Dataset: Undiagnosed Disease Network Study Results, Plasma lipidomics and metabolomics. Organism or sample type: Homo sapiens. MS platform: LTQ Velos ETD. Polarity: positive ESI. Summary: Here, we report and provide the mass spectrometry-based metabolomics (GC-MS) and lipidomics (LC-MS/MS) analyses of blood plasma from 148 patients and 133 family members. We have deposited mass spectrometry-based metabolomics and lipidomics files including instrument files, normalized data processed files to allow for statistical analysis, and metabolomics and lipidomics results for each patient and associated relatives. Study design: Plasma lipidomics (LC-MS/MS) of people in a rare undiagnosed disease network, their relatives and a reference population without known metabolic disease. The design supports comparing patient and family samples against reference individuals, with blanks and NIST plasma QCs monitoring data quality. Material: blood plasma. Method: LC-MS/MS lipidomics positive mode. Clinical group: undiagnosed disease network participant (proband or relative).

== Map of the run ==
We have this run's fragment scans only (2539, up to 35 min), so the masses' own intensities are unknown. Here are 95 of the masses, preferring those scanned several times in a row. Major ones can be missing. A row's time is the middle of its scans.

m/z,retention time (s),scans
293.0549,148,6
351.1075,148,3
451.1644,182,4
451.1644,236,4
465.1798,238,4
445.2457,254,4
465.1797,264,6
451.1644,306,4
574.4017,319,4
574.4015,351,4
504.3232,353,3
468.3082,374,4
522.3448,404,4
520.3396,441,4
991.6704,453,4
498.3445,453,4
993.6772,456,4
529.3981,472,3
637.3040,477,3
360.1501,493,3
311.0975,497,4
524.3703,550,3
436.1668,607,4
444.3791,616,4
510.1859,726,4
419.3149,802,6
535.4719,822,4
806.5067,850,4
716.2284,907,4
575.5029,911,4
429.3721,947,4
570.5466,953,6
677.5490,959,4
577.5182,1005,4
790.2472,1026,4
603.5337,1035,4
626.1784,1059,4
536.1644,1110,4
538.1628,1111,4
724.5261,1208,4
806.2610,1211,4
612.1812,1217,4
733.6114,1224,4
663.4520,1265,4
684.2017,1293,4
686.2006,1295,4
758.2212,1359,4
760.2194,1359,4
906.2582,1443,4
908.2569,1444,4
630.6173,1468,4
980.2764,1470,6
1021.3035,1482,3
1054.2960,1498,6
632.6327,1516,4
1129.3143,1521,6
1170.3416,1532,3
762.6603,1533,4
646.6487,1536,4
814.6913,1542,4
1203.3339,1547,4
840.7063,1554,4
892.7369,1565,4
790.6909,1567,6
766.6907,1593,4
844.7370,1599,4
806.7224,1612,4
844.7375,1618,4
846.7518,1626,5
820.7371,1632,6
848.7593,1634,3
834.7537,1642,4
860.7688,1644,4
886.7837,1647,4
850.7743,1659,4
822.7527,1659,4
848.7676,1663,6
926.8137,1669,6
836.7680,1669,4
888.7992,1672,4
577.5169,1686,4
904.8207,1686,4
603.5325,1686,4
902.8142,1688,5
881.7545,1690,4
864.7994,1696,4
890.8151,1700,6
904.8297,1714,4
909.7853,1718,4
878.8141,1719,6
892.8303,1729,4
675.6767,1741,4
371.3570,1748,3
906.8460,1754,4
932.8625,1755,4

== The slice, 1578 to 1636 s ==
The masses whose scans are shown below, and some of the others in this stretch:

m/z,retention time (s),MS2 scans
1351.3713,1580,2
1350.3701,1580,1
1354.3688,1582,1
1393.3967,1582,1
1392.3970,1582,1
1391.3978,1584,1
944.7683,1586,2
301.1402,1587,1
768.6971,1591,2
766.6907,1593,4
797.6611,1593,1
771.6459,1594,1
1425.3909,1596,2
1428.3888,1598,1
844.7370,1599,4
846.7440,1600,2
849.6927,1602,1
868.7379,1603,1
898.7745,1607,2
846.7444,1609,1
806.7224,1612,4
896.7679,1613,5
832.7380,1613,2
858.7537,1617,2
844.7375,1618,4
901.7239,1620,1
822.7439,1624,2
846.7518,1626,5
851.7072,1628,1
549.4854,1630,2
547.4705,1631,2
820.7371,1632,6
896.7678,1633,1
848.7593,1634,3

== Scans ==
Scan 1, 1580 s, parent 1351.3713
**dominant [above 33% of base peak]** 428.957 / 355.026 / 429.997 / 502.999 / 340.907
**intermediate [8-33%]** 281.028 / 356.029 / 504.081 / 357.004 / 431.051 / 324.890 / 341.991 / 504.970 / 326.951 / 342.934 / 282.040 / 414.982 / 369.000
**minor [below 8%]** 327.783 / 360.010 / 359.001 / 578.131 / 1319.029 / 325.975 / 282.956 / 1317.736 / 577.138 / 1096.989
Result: Likely siloxane background ion. This scan alone may not settle the call.

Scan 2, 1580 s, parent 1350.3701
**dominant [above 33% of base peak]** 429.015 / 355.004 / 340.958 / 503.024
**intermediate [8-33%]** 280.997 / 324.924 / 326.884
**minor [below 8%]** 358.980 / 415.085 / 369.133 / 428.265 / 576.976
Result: Likely siloxane background ion. This scan alone may not settle the call.

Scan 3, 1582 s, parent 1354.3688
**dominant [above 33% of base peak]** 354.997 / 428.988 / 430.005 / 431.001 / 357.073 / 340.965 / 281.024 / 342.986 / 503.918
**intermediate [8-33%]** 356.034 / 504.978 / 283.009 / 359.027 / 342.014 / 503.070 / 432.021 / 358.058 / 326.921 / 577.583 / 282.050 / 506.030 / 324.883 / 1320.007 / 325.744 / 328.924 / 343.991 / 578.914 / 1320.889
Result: Likely siloxane background ion. This scan alone may not settle the call.

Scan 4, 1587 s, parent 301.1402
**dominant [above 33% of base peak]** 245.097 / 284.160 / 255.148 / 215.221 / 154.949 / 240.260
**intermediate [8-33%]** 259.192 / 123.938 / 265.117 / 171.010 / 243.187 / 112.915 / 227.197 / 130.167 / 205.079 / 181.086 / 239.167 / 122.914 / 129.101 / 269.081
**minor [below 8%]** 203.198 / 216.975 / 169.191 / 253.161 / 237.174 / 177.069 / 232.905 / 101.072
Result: Tentative composition C16H22NaO4+. This scan alone may not settle the call. Some main peaks are unassigned, so the spectrum may be mixed.

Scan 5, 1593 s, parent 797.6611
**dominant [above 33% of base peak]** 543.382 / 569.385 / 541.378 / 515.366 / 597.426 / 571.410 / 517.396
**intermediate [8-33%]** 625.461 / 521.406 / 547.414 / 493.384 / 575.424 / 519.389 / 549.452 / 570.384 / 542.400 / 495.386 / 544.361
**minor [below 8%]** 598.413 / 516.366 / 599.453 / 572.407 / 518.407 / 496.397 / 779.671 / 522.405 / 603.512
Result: Tentative composition C49H90NaO6+. This scan alone may not settle the call. Some main peaks are unassigned, so the spectrum may be mixed.

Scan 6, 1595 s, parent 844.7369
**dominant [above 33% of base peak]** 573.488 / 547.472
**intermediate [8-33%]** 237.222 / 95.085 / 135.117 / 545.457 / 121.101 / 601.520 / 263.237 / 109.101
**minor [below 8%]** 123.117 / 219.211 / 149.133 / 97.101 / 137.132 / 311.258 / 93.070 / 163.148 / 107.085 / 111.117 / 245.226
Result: Lipid: TG 50:4 (C53H94O6, [M+NH4]+).
Fragment ions:
601.520 C39H69O4+
573.488 C37H65O4+
547.472 C35H63O4+
545.457 C35H61O4+
311.258 C19H35O3+
263.237 C18H31O+
237.222 C16H29O+
219.211 C16H27+
149.133 C11H17+
137.132 C10H17+
135.117 C10H15+
123.117 C9H15+
121.101 C9H13+
109.101 C8H13+
97.101 C7H13+
95.085 C7H11+
93.070 C7H9+

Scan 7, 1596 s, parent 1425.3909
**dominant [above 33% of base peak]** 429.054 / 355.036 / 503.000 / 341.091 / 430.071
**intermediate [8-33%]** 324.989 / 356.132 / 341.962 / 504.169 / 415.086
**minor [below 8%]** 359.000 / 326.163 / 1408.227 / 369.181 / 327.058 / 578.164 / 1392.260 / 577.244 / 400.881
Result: Likely siloxane background ion. This scan alone may not settle the call.

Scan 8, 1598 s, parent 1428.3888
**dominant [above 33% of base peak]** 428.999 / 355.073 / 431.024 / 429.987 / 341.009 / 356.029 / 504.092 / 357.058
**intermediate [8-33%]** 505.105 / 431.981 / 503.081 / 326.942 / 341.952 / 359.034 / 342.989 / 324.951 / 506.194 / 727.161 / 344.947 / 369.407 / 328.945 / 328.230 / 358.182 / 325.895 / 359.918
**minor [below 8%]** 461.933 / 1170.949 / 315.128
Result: Likely siloxane background ion. This scan alone may not settle the call.

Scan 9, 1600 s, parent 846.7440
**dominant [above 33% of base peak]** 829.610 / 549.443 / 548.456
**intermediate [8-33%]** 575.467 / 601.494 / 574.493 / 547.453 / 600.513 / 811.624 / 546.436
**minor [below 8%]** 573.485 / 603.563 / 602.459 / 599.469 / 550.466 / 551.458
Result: Ion formula C53H98NO6+; adduct and structure open. The selected precursor is its M+2 isotope peak.

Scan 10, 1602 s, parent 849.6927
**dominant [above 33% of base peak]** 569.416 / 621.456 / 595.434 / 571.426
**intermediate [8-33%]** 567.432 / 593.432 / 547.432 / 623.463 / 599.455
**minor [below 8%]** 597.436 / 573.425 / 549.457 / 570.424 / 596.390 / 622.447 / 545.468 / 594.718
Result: Comes out with scan 6, and together they fit one molecule, C53H94O6, as [M+NH4]+ there and [M+Na]+ here. Going by this scan only: Tentative composition C55H93O6+. This scan alone may not settle the call.

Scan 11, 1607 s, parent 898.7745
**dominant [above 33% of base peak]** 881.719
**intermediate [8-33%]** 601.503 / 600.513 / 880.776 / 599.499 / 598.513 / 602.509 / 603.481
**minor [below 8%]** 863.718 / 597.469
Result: Tentative composition C57H102NO6+. The selected precursor is its M+2 isotope peak.

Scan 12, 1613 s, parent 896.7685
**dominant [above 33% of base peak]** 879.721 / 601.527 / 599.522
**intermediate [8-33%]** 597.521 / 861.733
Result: Ion formula C57H102NO6+; adduct and structure open.

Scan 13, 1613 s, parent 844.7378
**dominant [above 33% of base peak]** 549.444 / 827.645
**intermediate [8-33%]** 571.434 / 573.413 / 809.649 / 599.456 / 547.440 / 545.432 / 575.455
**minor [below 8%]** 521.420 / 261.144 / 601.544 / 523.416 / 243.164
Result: Tentative composition C53H98NO6+. Some main peaks are unassigned, so the spectrum may be mixed.

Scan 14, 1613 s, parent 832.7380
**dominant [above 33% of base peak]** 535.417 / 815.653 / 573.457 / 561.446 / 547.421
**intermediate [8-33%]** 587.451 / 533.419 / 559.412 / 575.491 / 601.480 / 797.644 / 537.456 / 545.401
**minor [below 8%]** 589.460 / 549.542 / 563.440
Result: Tentative composition C52H98NO6+. This scan alone may not settle the call. Some main peaks are unassigned, so the spectrum may be mixed.

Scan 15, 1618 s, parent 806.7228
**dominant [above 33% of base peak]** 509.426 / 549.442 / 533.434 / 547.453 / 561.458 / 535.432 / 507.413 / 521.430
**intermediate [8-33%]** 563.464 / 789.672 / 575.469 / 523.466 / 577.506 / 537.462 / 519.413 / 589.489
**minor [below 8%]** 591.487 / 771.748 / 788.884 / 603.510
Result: Tentative composition C50H96NO6+. Some main peaks are unassigned, so the spectrum may be mixed.

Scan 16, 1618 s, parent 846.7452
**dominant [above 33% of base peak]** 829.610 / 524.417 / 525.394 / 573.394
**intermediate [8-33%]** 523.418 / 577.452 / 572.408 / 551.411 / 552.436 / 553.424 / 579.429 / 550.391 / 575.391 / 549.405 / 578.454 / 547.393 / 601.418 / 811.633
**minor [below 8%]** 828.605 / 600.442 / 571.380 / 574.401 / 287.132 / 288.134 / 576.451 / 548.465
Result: Tentative composition C53H98NO6+. The selected precursor is its M+2 isotope peak.

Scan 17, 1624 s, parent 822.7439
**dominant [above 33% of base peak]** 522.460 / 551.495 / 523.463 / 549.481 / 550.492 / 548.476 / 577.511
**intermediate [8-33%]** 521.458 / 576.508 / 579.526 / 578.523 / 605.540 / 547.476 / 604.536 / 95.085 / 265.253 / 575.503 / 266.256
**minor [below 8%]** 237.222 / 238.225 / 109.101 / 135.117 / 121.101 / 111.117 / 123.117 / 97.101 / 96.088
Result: Ion formula C51H98NO6+; adduct and structure open. The selected precursor is its M+2 isotope peak.

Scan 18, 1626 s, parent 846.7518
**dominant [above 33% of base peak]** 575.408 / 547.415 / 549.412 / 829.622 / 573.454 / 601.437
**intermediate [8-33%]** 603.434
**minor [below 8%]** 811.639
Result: Tentative composition C53H100NO6+. This scan alone may not settle the call. Some main peaks are unassigned, so the spectrum may be mixed.

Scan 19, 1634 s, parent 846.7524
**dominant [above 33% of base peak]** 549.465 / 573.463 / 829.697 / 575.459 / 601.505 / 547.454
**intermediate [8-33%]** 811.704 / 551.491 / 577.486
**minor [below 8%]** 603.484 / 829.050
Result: Tentative composition C53H100NO6+. Some main peaks are unassigned, so the spectrum may be mixed.

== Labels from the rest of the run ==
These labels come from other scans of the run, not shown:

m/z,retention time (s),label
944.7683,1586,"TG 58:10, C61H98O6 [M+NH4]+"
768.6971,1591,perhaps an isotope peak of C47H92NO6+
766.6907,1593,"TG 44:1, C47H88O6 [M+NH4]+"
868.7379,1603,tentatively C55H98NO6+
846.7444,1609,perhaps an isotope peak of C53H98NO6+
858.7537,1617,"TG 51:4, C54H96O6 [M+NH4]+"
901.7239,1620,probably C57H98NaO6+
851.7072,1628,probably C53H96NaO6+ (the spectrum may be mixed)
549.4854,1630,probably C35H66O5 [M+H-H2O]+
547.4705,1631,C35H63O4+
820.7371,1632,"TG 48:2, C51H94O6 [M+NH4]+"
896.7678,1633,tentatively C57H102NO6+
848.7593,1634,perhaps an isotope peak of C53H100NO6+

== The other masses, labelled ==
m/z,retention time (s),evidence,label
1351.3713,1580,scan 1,probably a siloxane background ion
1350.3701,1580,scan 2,probably a siloxane background ion
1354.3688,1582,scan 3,probably a siloxane background ion
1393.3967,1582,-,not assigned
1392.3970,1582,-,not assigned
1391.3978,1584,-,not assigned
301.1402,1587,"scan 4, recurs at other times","tentatively C16H22NaO4+ (the spectrum may be mixed) (perhaps background, or a peak's tail)"
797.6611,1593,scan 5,tentatively C49H90NaO6+ (the spectrum may be mixed)
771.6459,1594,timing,probably [M+Na]+ of the molecule that gives 766.6907 (TG 44:1)
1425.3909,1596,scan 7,probably a siloxane background ion
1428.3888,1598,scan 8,probably a siloxane background ion
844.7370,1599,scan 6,"TG 50:4, C53H94O6 [M+NH4]+"
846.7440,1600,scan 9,perhaps an isotope peak of C53H98NO6+
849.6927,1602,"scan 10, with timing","tentatively C55H93O6+, though it may just be [M+Na]+ of the molecule that gives 844.7370 (TG 50:4)"
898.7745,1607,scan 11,perhaps an isotope peak of C57H102NO6+
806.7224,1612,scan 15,tentatively C50H96NO6+ (the spectrum may be mixed)
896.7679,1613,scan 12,probably C57H102NO6+
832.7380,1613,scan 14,tentatively C52H98NO6+ (the spectrum may be mixed)
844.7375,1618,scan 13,tentatively C53H98NO6+ (the spectrum may be mixed)
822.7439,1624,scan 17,perhaps an isotope peak of C51H98NO6+
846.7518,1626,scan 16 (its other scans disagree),perhaps an isotope peak of C53H98NO6+

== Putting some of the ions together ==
- At 1593 s, 2 masses probably come from one molecule, TG 44:1 (C47H88O6): 766.6907 [M+NH4]+ and 771.6459 [M+Na]+.